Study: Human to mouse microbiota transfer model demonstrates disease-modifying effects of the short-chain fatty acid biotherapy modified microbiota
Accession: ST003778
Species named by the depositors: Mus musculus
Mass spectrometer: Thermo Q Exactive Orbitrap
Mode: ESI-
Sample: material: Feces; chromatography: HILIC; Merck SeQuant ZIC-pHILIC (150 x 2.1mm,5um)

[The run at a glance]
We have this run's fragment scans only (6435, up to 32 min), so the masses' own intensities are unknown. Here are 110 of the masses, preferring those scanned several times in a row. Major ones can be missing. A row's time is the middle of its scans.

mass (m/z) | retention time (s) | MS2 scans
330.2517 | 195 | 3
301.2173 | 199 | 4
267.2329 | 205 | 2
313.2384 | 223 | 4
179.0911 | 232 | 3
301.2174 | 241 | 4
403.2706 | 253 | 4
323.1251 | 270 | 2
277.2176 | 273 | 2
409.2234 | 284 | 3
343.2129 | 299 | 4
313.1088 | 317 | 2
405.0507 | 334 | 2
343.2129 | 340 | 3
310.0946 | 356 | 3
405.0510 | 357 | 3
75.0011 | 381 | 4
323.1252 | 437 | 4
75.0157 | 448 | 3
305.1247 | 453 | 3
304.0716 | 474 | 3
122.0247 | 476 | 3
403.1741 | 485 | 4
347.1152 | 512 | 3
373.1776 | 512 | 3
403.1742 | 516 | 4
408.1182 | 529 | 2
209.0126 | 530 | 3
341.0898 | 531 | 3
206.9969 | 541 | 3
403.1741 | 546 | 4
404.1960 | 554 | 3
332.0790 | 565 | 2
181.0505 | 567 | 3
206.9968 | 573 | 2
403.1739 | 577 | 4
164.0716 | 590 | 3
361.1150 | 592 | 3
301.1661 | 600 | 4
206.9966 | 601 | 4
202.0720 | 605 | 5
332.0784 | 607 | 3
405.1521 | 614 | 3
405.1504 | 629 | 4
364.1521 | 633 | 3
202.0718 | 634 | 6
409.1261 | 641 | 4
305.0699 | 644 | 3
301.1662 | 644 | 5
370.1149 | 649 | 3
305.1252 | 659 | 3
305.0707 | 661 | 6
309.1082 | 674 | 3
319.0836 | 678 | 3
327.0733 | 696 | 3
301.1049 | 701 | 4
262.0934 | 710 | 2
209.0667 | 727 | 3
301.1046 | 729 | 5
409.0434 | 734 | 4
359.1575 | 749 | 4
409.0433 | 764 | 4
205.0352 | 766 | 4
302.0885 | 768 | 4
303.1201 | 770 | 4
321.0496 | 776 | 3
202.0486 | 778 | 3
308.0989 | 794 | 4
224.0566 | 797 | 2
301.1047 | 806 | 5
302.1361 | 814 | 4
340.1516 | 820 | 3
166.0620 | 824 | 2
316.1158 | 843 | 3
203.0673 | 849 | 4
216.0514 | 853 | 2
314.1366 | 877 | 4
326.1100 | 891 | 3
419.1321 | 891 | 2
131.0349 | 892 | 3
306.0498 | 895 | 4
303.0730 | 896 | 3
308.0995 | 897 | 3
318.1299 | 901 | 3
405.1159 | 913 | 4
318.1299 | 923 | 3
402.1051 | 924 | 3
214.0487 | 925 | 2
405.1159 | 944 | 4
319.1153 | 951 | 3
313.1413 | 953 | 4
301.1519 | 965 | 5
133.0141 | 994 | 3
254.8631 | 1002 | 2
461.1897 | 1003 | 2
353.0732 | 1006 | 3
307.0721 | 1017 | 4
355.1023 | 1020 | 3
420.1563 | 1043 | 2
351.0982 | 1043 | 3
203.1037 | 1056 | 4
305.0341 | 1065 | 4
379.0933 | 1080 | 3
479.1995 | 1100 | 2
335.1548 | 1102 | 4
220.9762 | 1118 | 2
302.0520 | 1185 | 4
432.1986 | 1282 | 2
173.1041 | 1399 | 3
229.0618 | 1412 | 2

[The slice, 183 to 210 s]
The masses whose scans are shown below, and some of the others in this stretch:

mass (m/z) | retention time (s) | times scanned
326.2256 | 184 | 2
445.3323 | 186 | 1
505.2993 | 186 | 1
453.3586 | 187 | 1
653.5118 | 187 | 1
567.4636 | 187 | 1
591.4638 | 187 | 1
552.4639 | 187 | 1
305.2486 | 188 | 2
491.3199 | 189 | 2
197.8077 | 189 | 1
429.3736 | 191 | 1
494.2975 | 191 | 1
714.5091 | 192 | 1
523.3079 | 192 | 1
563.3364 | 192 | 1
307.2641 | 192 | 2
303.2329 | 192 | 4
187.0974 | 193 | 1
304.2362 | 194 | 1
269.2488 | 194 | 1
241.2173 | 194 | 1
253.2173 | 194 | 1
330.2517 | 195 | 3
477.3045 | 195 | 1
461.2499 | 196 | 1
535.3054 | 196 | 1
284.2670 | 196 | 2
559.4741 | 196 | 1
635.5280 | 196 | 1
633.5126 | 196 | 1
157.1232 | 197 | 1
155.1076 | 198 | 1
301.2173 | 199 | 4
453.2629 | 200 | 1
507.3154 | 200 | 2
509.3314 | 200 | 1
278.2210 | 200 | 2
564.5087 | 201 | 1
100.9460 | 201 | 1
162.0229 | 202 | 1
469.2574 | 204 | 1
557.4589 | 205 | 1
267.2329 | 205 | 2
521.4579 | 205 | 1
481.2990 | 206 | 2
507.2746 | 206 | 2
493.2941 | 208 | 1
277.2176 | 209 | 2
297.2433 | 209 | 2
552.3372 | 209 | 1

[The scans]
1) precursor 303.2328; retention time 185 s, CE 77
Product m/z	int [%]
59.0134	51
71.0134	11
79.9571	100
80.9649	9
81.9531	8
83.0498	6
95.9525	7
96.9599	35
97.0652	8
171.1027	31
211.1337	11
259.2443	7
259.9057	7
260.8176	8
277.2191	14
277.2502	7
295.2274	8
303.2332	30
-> Assigned ions: 97.0652 C6H9O-, 83.0498 C5H7O-, 71.0134 C3H3O2-, 59.0134 C2H3O2-. Best ion formula, uncertain: C20H31O2-. Much of the strong signal is not assigned to this ion.

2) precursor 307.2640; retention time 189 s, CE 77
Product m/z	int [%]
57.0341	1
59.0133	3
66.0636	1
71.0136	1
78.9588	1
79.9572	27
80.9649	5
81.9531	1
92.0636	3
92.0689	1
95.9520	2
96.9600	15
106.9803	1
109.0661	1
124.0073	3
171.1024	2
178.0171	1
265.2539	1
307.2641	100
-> Peaks explained: 109.0661 C7H9O-, 71.0136 C3H3O2-, 59.0133 C2H3O2-. Best ion formula, uncertain: C20H35O2-.

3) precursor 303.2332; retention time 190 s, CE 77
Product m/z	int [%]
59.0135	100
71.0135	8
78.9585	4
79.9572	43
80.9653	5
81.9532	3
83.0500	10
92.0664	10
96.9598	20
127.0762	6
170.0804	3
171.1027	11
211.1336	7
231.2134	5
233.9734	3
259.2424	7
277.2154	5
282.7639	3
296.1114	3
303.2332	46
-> Fragment formulas: 83.0500 C5H7O-, 59.0135 C2H3O2-. Likely the lipid FA 20:4 (C20H32O2, [M-H]-). Estimated probability 0.73.

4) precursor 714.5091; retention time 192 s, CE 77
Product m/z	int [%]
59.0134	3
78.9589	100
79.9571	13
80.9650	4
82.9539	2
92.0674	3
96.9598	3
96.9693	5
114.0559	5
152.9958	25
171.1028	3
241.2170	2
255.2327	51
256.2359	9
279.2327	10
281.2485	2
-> Formula candidates: C39H73NO8P- 0.80. If right, neutral C39H74NO8P, [M-H]-. Assuming C39H73NO8P-: fragments: 279.2327 C18H31O2-, 255.2327 C16H31O2-, 152.9958 C3H6O5P-, 114.0559 C5H8NO2-, 96.9693 H2O4P-, 78.9589 O3P-. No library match.

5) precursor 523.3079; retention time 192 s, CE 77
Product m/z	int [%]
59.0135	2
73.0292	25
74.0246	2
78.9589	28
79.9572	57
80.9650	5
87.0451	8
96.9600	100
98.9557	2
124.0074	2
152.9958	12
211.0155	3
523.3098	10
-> [M+HCOO]- of C28H46O4S; a weak lead is CC(C)C(C)C=CC(C)C1CCC2C3CC=C4CC(OS(=O)(=O)O)CCC4(C)C3CCC12C or something close to it. This ion alone may not settle the call. Estimated probability 0.64.

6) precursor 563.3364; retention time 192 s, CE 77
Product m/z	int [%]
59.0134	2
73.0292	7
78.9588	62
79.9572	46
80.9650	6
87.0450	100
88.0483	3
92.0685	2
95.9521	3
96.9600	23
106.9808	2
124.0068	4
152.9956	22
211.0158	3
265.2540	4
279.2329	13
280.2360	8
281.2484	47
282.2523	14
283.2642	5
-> Low-mass fragments fit 87.0450 C4H7O2-, 73.0292 C3H5O2-. No confident formula. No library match.

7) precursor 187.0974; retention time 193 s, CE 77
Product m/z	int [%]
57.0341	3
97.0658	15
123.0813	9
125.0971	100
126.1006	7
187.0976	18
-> [M-H]- of Azelaic acid (C9H16O4); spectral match. O=C(O)CCCCCCCC(=O)O Shorthand FA 9:1;O2. A positional isomer or stereoisomer could give the same spectrum. Belongs to Lipids and lipid-like molecules > Fatty Acyls.

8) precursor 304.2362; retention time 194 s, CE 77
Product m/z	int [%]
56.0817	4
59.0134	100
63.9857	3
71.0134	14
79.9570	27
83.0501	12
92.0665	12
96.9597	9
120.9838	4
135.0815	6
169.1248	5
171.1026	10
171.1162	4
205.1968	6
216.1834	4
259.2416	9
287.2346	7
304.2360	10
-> Tentatively the lipid FA 20:4 (C20H32O2, [M-H]-). The selected precursor is its M+1 isotope peak. Estimated probability 0.62.

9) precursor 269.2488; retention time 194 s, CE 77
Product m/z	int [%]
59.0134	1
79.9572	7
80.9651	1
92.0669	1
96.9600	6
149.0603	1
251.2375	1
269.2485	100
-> Precursor loses H2O to 251.2375. Best ion formula, uncertain: C17H33O2-.

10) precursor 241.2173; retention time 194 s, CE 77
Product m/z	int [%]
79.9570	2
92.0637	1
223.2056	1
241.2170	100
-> Precursor loses H2O to 223.2056. Ion C15H29O2-, likely [M-H]- of C15H30O2; structure open.

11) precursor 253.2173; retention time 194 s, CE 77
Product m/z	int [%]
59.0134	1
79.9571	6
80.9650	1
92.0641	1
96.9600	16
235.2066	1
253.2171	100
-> Peaks explained: 235.2066 C16H27O-, 59.0134 C2H3O2-. Composition C16H29O2-; not identified further.

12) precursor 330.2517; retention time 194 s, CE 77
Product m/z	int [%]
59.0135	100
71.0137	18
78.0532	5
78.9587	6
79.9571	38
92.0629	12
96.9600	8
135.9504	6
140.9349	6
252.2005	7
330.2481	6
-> Low-mass fragments fit 71.0137 C3H3O2-, 59.0135 C2H3O2-. No confident formula. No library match.

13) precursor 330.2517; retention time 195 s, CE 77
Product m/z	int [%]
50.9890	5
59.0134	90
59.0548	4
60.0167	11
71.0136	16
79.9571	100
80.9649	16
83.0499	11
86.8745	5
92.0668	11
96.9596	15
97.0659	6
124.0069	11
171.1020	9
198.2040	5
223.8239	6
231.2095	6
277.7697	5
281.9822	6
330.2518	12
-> Low-mass fragments fit 97.0659 C6H9O-, 83.0499 C5H7O-, 71.0136 C3H3O2-, 59.0134 C2H3O2-. No confident formula. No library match.

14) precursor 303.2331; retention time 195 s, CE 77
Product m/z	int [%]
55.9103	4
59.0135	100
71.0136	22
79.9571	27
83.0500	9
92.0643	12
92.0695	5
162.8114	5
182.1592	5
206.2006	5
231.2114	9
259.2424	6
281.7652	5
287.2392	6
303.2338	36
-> Fragments: 259.2424 C19H31-, 231.2114 C17H27-, 83.0500 C5H7O-, 71.0136 C3H3O2-, 59.0135 C2H3O2-. Ion C20H31O2-, likely [M-H]- of C20H32O2; structure open. Estimated probability 0.93. Class: Fatty Acyls.

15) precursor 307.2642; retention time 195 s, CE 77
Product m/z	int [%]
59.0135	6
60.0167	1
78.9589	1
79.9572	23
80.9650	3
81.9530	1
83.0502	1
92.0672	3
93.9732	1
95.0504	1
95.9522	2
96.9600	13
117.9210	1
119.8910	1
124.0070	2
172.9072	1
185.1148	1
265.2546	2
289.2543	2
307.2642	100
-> Fragment formulas: 289.2543 C20H33O-, 59.0135 C2H3O2-. Best ion formula, uncertain: C20H35O2-.

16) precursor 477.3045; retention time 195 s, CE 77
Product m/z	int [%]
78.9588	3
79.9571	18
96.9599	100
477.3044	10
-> [M-H]- of C28H46O4S; probably CC(C)C(C)C=CC(C)C1CCC2C3CC=C4CC(OS(=O)(=O)O)CCC4(C)C3CCC12C or a near isomer. Estimated probability 0.86. Class: Steroids and steroid derivatives.
Chance of each structure for C28H46O4S [M-H]-: CC(C)C(C)C=CC(C)C1CCC2C3CC=C4CC(OS(=O)(=O)O)CCC4(C)C3CCC12C 0.32; C=CC(C)CCCC(C)C1CCC2C3CC=C4CC(OS(=O)(=O)O)CCC4(C)C3CCC12C 0.04; none of these 0.64

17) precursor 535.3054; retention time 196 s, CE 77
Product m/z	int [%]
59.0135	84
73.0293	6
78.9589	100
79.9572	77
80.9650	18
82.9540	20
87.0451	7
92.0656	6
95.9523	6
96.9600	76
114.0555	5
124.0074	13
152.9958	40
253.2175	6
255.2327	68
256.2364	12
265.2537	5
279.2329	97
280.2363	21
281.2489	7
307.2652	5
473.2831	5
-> Low-mass fragments fit 114.0555 C5H8NO2-, 87.0451 C4H7O2-, 73.0293 C3H5O2-, 59.0135 C2H3O2-. No confident formula. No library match. The spectrum may be mixed.

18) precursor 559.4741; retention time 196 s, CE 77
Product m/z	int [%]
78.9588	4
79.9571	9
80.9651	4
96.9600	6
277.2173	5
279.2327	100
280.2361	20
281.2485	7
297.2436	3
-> Assigned product ions: 281.2485 C18H33O2-, 279.2327 C18H31O2-, 277.2173 C18H29O2-. Composition C36H63O4-; not identified further. Estimated probability 0.99. Class: Fatty Acyls.

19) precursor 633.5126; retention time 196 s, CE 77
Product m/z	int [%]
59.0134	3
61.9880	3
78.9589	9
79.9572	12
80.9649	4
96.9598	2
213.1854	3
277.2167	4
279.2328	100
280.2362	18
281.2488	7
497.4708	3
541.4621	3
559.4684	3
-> Assigned product ions: 281.2488 C18H33O2-, 279.2328 C18H31O2-. Best ion formula, uncertain: C39H69O6-. Estimated probability 0.63.

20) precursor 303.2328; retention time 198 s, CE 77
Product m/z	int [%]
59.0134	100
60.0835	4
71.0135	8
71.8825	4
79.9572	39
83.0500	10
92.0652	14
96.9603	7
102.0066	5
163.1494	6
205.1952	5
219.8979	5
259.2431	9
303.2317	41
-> Fragment formulas: 259.2431 C19H31-, 205.1952 C15H25-, 163.1494 C12H19-, 83.0500 C5H7O-, 71.0135 C3H3O2-, 59.0134 C2H3O2-. Ion C20H31O2-, likely [M-H]- of C20H32O2; structure open. Estimated probability 0.95. Class: Fatty Acyls.

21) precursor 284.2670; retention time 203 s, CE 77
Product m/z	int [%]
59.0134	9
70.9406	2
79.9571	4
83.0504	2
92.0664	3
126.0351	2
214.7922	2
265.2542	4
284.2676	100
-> Low-mass fragments fit 83.0504 C5H7O-, 59.0134 C2H3O2-. No confident formula. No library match.

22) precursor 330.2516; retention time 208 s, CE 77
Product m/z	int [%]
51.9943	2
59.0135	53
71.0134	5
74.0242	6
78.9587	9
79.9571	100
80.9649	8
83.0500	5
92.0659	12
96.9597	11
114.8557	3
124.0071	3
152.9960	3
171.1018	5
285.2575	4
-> Low-mass fragments fit 83.0500 C5H7O-, 74.0242 C2H4NO2-, 71.0134 C3H3O2-, 59.0135 C2H3O2-. No confident formula. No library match.

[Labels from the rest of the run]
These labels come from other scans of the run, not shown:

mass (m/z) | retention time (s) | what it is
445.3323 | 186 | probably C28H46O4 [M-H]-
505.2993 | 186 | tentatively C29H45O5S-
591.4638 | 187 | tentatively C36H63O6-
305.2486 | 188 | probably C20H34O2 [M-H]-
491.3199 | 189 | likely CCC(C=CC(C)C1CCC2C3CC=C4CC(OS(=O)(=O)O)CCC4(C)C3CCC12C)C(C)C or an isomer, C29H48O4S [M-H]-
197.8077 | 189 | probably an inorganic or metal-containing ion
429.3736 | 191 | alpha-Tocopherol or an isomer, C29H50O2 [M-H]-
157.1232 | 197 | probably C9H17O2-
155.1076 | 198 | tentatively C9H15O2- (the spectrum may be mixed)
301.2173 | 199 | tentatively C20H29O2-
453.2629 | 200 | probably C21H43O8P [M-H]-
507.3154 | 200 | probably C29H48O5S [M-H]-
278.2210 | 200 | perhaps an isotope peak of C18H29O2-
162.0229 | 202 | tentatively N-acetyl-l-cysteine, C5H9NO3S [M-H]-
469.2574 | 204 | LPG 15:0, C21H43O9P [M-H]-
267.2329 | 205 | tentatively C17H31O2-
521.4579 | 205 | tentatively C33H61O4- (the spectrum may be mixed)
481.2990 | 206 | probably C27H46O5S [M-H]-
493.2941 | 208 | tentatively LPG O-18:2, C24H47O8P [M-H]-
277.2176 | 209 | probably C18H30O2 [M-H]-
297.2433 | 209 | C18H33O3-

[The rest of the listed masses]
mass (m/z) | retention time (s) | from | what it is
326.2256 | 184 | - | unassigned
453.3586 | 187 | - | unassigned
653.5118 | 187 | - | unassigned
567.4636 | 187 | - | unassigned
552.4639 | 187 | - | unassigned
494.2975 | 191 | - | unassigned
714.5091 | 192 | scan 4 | unassigned
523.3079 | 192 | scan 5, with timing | probably [M+HCOO]- of the molecule that gives 477.3045 (C28H46O4S)
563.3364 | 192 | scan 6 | unassigned
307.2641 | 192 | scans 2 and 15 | tentatively C20H35O2-
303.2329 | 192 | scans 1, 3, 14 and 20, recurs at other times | likely FA 20:4, C20H32O2 [M-H]- (perhaps background, or a peak's tail)
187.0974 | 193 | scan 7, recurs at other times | putatively Azelaic acid, C9H16O4 [M-H]- (perhaps background, or a peak's tail)
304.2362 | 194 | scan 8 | perhaps an isotope peak of C20H31O2-
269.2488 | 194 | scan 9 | tentatively C17H33O2-
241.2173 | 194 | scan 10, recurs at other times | probably C15H30O2 [M-H]- (perhaps background, or a peak's tail)
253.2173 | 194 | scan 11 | probably C16H29O2-
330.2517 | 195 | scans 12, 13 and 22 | unassigned
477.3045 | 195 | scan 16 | likely CC(C)C(C)C=CC(C)C1CCC2C3CC=C4CC(OS(=O)(=O)O)CCC4(C)C3CCC12C or an isomer, C28H46O4S [M-H]-
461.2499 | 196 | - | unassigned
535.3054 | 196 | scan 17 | unassigned
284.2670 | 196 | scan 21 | unassigned
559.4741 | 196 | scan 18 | C36H63O4-
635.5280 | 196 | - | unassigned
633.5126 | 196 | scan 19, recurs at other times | tentatively C39H69O6- (perhaps background, or a peak's tail)
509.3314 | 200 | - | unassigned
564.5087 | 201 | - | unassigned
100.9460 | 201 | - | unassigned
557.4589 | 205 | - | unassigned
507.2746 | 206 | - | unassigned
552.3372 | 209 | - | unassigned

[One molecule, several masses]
- At 195 s, 2 masses probably come from one molecule, likely CC(C)C(C)C=CC(C)C1CCC2C3CC=C4CC(OS(=O)(=O)O)CCC4(C)C3CCC12C or an isomer (C28H46O4S): 477.3045 [M-H]- and 523.3079 [M+HCOO]-.